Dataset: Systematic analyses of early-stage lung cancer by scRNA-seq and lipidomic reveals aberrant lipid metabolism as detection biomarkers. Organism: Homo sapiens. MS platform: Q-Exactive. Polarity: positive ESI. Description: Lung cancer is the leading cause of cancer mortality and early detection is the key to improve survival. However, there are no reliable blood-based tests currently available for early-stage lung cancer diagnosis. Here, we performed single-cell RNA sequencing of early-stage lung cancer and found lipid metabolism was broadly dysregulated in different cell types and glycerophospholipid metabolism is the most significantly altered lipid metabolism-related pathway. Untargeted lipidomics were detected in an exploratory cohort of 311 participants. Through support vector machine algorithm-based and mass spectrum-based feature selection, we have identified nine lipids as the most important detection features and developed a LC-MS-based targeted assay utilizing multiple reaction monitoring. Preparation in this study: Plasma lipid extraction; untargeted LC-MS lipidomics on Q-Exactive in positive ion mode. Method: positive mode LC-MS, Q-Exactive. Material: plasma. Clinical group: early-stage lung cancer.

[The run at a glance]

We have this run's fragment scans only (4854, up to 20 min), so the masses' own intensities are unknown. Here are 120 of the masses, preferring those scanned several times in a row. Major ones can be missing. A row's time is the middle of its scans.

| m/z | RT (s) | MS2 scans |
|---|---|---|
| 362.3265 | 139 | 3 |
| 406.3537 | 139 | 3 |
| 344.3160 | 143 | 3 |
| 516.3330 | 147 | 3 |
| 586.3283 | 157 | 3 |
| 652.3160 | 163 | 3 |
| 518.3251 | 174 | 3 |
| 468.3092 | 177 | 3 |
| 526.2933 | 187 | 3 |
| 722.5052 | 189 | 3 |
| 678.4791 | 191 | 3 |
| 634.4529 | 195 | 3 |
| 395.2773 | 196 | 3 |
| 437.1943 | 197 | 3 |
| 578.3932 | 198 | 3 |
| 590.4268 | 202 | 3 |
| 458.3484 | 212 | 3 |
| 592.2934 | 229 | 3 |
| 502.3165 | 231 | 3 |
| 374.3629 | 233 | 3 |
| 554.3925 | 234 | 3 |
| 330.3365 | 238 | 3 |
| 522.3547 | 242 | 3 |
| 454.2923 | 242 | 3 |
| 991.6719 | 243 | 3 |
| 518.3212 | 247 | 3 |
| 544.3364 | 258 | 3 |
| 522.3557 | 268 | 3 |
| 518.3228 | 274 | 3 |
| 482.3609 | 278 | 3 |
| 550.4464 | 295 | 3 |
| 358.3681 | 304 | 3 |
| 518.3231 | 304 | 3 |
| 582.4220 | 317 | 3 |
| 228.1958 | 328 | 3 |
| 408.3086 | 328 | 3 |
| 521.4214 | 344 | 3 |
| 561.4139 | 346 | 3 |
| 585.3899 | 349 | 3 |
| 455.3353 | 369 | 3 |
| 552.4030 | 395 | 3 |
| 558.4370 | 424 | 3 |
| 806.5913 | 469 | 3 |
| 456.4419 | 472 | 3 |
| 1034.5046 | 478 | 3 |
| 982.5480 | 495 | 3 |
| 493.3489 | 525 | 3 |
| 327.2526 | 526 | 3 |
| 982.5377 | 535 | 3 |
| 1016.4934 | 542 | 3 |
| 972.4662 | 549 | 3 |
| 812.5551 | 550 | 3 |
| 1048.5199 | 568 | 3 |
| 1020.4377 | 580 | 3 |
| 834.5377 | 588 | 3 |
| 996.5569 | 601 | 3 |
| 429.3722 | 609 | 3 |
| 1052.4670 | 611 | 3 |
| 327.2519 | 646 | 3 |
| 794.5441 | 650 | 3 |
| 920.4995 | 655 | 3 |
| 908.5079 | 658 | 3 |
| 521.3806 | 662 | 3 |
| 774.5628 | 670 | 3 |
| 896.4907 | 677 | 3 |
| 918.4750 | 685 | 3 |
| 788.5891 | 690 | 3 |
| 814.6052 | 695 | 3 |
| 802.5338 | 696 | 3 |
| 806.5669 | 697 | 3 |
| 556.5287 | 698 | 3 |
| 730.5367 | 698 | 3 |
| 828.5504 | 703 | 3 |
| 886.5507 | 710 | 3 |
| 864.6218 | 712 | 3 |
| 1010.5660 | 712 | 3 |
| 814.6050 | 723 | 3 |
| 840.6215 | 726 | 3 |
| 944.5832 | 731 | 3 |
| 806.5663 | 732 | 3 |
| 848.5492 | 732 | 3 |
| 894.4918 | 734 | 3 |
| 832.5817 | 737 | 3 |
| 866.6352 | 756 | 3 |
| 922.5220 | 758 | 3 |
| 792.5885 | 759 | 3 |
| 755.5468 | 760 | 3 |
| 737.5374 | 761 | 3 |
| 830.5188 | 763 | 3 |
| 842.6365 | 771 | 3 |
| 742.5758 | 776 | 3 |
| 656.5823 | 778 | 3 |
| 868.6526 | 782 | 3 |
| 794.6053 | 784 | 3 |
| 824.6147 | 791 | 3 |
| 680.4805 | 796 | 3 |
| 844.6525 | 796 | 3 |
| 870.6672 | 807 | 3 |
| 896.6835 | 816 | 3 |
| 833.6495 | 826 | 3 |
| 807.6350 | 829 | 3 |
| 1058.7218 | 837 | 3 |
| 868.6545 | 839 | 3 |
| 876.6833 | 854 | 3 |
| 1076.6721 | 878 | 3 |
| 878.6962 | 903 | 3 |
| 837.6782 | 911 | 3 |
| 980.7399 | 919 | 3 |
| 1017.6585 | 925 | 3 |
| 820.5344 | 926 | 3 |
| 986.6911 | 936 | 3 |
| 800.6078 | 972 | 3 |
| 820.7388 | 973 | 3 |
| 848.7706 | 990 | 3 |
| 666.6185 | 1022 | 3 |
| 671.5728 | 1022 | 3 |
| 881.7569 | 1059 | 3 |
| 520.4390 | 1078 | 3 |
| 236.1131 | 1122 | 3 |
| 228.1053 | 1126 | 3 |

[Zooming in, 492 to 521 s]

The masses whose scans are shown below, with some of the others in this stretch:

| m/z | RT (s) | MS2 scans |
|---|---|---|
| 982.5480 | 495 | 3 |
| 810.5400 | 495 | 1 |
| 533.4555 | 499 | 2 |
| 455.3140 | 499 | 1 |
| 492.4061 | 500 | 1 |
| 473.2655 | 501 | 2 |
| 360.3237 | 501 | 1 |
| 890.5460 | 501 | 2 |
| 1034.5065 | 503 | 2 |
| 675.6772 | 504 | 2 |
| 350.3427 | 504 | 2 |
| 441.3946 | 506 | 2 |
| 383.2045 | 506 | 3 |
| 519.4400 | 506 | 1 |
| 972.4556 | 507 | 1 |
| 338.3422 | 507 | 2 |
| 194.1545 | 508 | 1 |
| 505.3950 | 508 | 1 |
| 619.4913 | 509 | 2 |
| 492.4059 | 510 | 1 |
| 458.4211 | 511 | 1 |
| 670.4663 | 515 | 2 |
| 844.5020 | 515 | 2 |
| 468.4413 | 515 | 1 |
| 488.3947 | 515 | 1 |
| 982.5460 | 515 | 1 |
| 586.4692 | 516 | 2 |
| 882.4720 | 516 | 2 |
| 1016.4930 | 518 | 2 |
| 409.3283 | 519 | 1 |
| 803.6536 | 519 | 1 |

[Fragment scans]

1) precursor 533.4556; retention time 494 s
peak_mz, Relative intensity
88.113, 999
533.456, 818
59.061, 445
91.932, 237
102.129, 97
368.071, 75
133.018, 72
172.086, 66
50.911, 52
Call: The ion is C32H62NaO4+. This ion alone may not settle the call. Much of the strong signal is not assigned to this ion.

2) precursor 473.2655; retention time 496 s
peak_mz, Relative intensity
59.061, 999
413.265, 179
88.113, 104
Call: Tentative formulas, best first: C26H37N2O6+ 0.13. Low-mass fragments fit 88.113 C5H14N+, 59.061 C2H7N2+.

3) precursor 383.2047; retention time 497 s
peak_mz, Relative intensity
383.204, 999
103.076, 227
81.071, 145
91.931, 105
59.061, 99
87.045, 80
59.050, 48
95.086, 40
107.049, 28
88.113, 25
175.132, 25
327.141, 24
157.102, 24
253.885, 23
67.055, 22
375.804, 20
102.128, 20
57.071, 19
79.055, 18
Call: Tentatively Tributyl citrate, CCCCOC(=O)CC(O)(CC(=O)OCCCC)C(=O)OCCCC (C18H32O7, [M+Na]+). A better scan would help confirm this.
Chance of each structure for C18H32O7 [M+Na]+: Tributyl citrate, CCCCOC(=O)CC(O)(CC(=O)OCCCC)C(=O)OCCCC (68%); none of these (32%)
Peak formulas, by exact mass: 57.071 = C4H9+; 59.050 = C3H7O+; 67.055 = C5H7+; 79.055 = C6H7+; 81.071 = C6H9+; 87.045 = C4H7O2+; 95.086 = C7H11+; 103.076 = C5H11O2+; 107.049 = C7H7O+; 157.102 = C12H13+; 327.141 = C14H24NaO7+ (loss of C4H8); 383.204 = C18H32NaO7+ (precursor)

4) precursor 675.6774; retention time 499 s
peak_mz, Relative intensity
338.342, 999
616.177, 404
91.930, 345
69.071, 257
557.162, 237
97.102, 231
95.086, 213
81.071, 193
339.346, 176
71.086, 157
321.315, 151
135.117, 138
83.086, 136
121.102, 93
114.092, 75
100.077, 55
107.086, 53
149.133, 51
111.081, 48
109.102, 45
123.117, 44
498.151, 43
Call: The ion is C44H87N2O2+. A better scan would help confirm this.
Peak formulas, by exact mass: 69.071 = C5H9+; 71.086 = C5H11+; 81.071 = C6H9+; 83.086 = C6H11+; 95.086 = C7H11+; 97.102 = C7H13+; 100.077 = C5H10NO+; 107.086 = C8H11+; 109.102 = C8H13+; 111.081 = C7H11O+; 114.092 = C6H12NO+; 121.102 = C9H13+; 123.117 = C9H15+; 135.117 = C10H15+; 149.133 = C11H17+; 321.315 = C22H41O+; 338.342 = C22H44NO+

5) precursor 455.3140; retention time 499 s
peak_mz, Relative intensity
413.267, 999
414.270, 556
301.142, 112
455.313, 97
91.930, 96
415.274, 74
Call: Best ion formula, uncertain: C27H44NaO4+.
Chance of each structure for C27H44O4 [M+Na]+: 1-O-hexadecyl 2-O-propan-2-yl benzene-1,2-dicarboxylate, CCCCCCCCCCCCCCCCOC(=O)c1ccccc1C(=O)OC(C)C (29%); none of these (71%)
Peak formulas, by exact mass: 301.142 = C16H22NaO4+ (loss of C11H22); 413.267 = C24H38NaO4+ (loss of C3H6); 455.313 = C27H44NaO4+ (precursor)

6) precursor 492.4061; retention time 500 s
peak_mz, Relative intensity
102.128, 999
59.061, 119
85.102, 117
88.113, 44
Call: Best ion formula, uncertain: C30H54NO4+.
Peak formulas, by exact mass: 85.102 = C6H13+

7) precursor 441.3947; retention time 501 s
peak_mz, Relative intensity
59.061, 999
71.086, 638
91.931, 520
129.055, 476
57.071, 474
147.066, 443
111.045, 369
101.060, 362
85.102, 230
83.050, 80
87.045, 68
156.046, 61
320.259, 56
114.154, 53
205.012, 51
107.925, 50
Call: Likely formula C27H52O4 ([M+H]+, ion C27H53O4+).
Chance of each structure for C27H52O4 [M+H]+: CCCCCCCCCCCCCOC(=O)CCCCC(=O)OCCCCCCCC (in silico) (14%); none of these (86%)
Peak formulas, by exact mass: 57.071 = C4H9+; 71.086 = C5H11+; 83.050 = C5H7O+; 85.102 = C6H13+; 87.045 = C4H7O2+; 101.060 = C5H9O2+; 111.045 = C6H7O2+; 129.055 = C6H9O3+; 147.066 = C6H11O4+

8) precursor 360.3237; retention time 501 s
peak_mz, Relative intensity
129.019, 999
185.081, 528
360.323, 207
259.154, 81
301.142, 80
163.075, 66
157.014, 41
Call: The ion is C22H43NNaO+. This ion alone may not settle the call.

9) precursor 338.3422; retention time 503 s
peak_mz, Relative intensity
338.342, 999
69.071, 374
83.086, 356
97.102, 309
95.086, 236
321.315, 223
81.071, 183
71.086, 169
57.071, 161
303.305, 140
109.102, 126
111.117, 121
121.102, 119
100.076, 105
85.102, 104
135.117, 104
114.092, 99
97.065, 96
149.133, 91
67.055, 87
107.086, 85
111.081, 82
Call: The ion is C22H44NO+.
Peak formulas, by exact mass: 57.071 = C4H9+; 67.055 = C5H7+; 69.071 = C5H9+; 71.086 = C5H11+; 81.071 = C6H9+; 83.086 = C6H11+; 85.102 = C6H13+; 95.086 = C7H11+; 97.065 = C6H9O+; 97.102 = C7H13+; 100.076 = C5H10NO+; 107.086 = C8H11+; 109.102 = C8H13+; 111.081 = C7H11O+; 111.117 = C8H15+; 114.092 = C6H12NO+; 121.102 = C9H13+; 135.117 = C10H15+; 149.133 = C11H17+; 303.305 = C22H39+ (loss of H2O + NH3); 321.315 = C22H41O+ (loss of NH3); 338.342 = C22H44NO+ (precursor)

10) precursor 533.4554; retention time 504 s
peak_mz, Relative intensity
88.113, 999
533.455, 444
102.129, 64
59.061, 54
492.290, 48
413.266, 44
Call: The ion is C32H62NaO4+. This ion alone may not settle the call. Much of the strong signal is not assigned to this ion.

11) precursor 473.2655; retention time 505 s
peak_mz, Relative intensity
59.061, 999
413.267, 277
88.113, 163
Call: Tentative formulas, best first: C26H37N2O6+ 0.19. Low-mass fragments fit 88.113 C5H14N+, 59.061 C2H7N2+.

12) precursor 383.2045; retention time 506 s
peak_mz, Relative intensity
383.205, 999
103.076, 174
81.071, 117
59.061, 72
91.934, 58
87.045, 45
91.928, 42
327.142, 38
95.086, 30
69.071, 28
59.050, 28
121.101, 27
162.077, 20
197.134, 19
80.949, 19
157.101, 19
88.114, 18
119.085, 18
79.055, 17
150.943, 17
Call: [M+Na]+ of C18H32O7, probably Tributyl citrate, CCCCOC(=O)CC(O)(CC(=O)OCCCC)C(=O)OCCCC. A better scan would help confirm this.
Chance of each structure for C18H32O7 [M+Na]+: Tributyl citrate, CCCCOC(=O)CC(O)(CC(=O)OCCCC)C(=O)OCCCC (72%); none of these (28%)
Peak formulas, by exact mass: 59.050 = C3H7O+; 69.071 = C5H9+; 79.055 = C6H7+; 81.071 = C6H9+; 87.045 = C4H7O2+; 95.086 = C7H11+; 103.076 = C5H11O2+; 119.085 = C9H11+; 157.101 = C12H13+; 197.134 = C15H17+; 327.142 = C14H24NaO7+ (loss of C4H8); 383.205 = C18H32NaO7+ (precursor)

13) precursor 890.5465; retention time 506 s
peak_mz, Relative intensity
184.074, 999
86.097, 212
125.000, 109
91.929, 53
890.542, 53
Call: Best ion formula, uncertain: C47H82NNaO11P+. This ion alone may not settle the call.
Peak formulas, by exact mass: 86.097 = C5H12N+

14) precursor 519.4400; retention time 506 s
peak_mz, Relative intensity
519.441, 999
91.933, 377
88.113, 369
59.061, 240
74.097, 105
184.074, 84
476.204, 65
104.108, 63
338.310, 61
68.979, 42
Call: The ion is C31H60NaO4+. This ion alone may not settle the call. Much of the strong signal is not assigned to this ion.

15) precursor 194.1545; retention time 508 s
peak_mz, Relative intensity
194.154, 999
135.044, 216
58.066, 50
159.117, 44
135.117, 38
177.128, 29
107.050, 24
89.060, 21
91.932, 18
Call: Likely formula C12H19NO ([M+H]+, ion C12H20NO+).

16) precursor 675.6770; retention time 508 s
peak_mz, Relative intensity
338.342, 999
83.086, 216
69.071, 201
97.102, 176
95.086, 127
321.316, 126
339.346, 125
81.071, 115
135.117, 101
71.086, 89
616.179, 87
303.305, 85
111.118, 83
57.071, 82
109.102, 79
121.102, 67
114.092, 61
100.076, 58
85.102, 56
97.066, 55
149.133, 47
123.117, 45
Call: The ion is C44H87N2O2+.
Peak formulas, by exact mass: 57.071 = C4H9+; 69.071 = C5H9+; 71.086 = C5H11+; 81.071 = C6H9+; 83.086 = C6H11+; 85.102 = C6H13+; 95.086 = C7H11+; 97.066 = C6H9O+; 97.102 = C7H13+; 100.076 = C5H10NO+; 109.102 = C8H13+; 111.118 = C8H15+; 114.092 = C6H12NO+; 121.102 = C9H13+; 123.117 = C9H15+; 135.117 = C10H15+; 149.133 = C11H17+; 303.305 = C22H39+; 321.316 = C22H41O+; 338.342 = C22H44NO+

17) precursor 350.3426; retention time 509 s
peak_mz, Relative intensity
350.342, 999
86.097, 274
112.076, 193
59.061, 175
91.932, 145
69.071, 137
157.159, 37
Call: Likely formula C23H43NO ([M+H]+, ion C23H44NO+).
Peak formulas, by exact mass: 69.071 = C5H9+; 86.097 = C5H12N+; 112.076 = C6H10NO+; 157.159 = C10H21O+ (loss of C13H23N); 350.342 = C23H44NO+ (precursor)

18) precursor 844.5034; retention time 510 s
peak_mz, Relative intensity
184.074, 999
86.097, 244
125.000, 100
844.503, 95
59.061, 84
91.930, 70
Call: Low-mass fragments fit 86.097 C5H12N+, 59.061 C2H7N2+.

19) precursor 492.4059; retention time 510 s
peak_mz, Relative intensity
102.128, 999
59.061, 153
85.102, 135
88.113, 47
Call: Best ion formula, uncertain: C30H54NO4+.
Peak formulas, by exact mass: 85.102 = C6H13+; 88.113 = C5H14N+; 102.128 = C6H16N+

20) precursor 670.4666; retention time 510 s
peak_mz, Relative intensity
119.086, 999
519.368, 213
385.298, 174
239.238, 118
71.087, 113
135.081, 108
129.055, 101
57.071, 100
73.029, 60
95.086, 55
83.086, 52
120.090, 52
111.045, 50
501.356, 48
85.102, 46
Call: Likely formula C40H60O7 ([M+NH4]+, ion C40H64NO7+).
Peak formulas, by exact mass: 57.071 = C4H9+; 71.087 = C5H11+; 73.029 = C3H5O2+; 83.086 = C6H11+; 85.102 = C6H13+; 95.086 = C7H11+; 111.045 = C6H7O2+; 119.086 = C9H11+; 129.055 = C6H9O3+; 135.081 = C9H11O+; 239.238 = C16H31O+; 385.298 = C22H41O5+; 501.356 = C31H49O5+ (loss of C9H15NO2); 519.368 = C31H51O6+ (loss of C9H13NO)

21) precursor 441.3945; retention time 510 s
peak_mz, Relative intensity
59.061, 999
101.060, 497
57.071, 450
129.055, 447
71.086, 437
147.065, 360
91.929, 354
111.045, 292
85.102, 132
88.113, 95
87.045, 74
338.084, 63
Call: Likely formula C27H52O4 ([M+H]+, ion C27H53O4+).
Chance of each structure for C27H52O4 [M+H]+: CCCCCCCCCCCCCOC(=O)CCCCC(=O)OCCCCCCCC (in silico) (14%); none of these (86%)
Peak formulas, by exact mass: 57.071 = C4H9+; 71.086 = C5H11+; 85.102 = C6H13+; 87.045 = C4H7O2+; 101.060 = C5H9O2+; 111.045 = C6H7O2+; 129.055 = C6H9O3+; 147.065 = C6H11O4+

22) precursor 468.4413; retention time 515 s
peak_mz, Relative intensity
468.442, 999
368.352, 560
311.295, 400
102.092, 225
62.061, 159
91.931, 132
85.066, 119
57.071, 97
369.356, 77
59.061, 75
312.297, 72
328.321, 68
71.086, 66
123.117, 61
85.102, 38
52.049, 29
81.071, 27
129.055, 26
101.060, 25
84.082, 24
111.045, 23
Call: Tentatively CCCCCCCCCCCCCCCCCC(=O)OCCN1C(C)(C)CC(O)CC1(C)C or a related isomer (C29H57NO3, [M+H]+).
Peak formulas, by exact mass: 57.071 = C4H9+; 62.061 = C2H8NO+; 71.086 = C5H11+; 81.071 = C6H9+; 84.082 = C5H10N+; 85.066 = C5H9O+; 85.102 = C6H13+; 101.060 = C5H9O2+; 102.092 = C5H12NO+; 111.045 = C6H7O2+; 123.117 = C9H15+; 129.055 = C6H9O3+; 311.295 = C20H39O2+ (loss of C9H19NO); 328.321 = C20H42NO2+ (loss of C9H16O); 368.352 = C23H46NO2+ (loss of C6H12O); 468.442 = C29H58NO3+ (precursor)

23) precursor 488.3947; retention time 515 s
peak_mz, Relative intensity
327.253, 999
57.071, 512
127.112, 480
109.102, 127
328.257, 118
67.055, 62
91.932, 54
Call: Best ion formula, uncertain: C27H54NO6+.
Peak formulas, by exact mass: 57.071 = C4H9+; 67.055 = C5H7+; 109.102 = C8H13+; 127.112 = C8H15O+; 327.253 = C19H35O4+ (loss of C8H19NO2)

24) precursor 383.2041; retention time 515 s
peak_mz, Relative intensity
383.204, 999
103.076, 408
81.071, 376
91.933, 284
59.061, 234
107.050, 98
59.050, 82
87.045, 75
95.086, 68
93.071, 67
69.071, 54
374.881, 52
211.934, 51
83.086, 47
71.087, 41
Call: [M+Na]+ of C18H32O7, probably Tributyl citrate, CCCCOC(=O)CC(O)(CC(=O)OCCCC)C(=O)OCCCC. Class: Carboxylic acids and derivatives. This ion alone may not settle the call.
Peak formulas, by exact mass: 59.050 = C3H7O+; 69.071 = C5H9+; 71.087 = C5H11+; 81.071 = C6H9+; 83.086 = C6H11+; 87.045 = C4H7O2+; 93.071 = C7H9+; 95.086 = C7H11+; 103.076 = C5H11O2+; 107.050 = C7H7O+; 383.204 = C18H32NaO7+ (precursor)

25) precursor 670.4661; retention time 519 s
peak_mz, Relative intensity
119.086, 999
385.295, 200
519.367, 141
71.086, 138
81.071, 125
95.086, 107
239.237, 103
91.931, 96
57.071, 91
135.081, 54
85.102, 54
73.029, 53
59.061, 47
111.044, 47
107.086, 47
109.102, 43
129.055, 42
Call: Likely formula C40H60O7 ([M+NH4]+, ion C40H64NO7+).
Peak formulas, by exact mass: 57.071 = C4H9+; 71.086 = C5H11+; 73.029 = C3H5O2+; 81.071 = C6H9+; 85.102 = C6H13+; 95.086 = C7H11+; 107.086 = C8H11+; 109.102 = C8H13+; 111.044 = C6H7O2+; 119.086 = C9H11+; 129.055 = C6H9O3+; 135.081 = C9H11O+; 239.237 = C16H31O+; 385.295 = C22H41O5+; 519.367 = C31H51O6+ (loss of C9H13NO)

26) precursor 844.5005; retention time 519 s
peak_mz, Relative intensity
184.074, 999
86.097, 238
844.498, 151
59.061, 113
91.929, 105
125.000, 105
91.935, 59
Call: Low-mass fragments fit 86.097 C5H12N+, 59.061 C2H7N2+.

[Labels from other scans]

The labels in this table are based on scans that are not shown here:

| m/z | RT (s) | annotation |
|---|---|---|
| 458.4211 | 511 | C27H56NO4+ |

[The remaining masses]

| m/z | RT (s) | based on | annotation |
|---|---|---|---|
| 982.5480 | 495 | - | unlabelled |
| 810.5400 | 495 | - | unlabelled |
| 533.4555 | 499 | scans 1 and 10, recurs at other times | probably C32H62NaO4+ (the spectrum may be mixed) (perhaps background, or a peak's tail) |
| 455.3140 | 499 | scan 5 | tentatively C27H44NaO4+ |
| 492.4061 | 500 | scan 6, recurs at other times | tentatively C30H54NO4+ (perhaps background, or a peak's tail) |
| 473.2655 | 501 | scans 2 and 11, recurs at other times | unlabelled (perhaps background, or a peak's tail) |
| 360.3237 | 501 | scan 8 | probably C22H43NNaO+ |
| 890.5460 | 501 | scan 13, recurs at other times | tentatively C47H82NNaO11P+ (perhaps background, or a peak's tail) |
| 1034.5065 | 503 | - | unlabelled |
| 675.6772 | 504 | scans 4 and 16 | probably C44H87N2O2+ |
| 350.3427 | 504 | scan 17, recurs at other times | probably C23H43NO [M+H]+ (perhaps background, or a peak's tail) |
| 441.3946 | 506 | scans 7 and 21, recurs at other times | probably C27H52O4 [M+H]+ (perhaps background, or a peak's tail) |
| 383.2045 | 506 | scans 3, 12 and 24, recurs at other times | likely Tributyl citrate, C18H32O7 [M+Na]+, usually a lab contaminant (perhaps background, or a peak's tail) |
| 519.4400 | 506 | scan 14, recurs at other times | probably C31H60NaO4+ (the spectrum may be mixed) (perhaps background, or a peak's tail) |
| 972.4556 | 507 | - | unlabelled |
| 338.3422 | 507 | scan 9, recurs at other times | C22H44NO+ (perhaps background, or a peak's tail) |
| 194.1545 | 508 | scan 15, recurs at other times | probably C12H19NO [M+H]+ (perhaps background, or a peak's tail) |
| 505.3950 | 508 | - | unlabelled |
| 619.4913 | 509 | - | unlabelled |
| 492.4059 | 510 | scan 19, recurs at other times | tentatively C30H54NO4+ (perhaps background, or a peak's tail) |
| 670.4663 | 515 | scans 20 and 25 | probably C40H60O7 [M+NH4]+ |
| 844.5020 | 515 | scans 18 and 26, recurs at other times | unlabelled (perhaps background, or a peak's tail) |
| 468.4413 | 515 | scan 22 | tentatively CCCCCCCCCCCCCCCCCC(=O)OCCN1C(C)(C)CC(O)CC1(C)C or an isomer, C29H57NO3 [M+H]+, usually a lab contaminant |
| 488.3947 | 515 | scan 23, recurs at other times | tentatively C27H54NO6+ (perhaps background, or a peak's tail) |
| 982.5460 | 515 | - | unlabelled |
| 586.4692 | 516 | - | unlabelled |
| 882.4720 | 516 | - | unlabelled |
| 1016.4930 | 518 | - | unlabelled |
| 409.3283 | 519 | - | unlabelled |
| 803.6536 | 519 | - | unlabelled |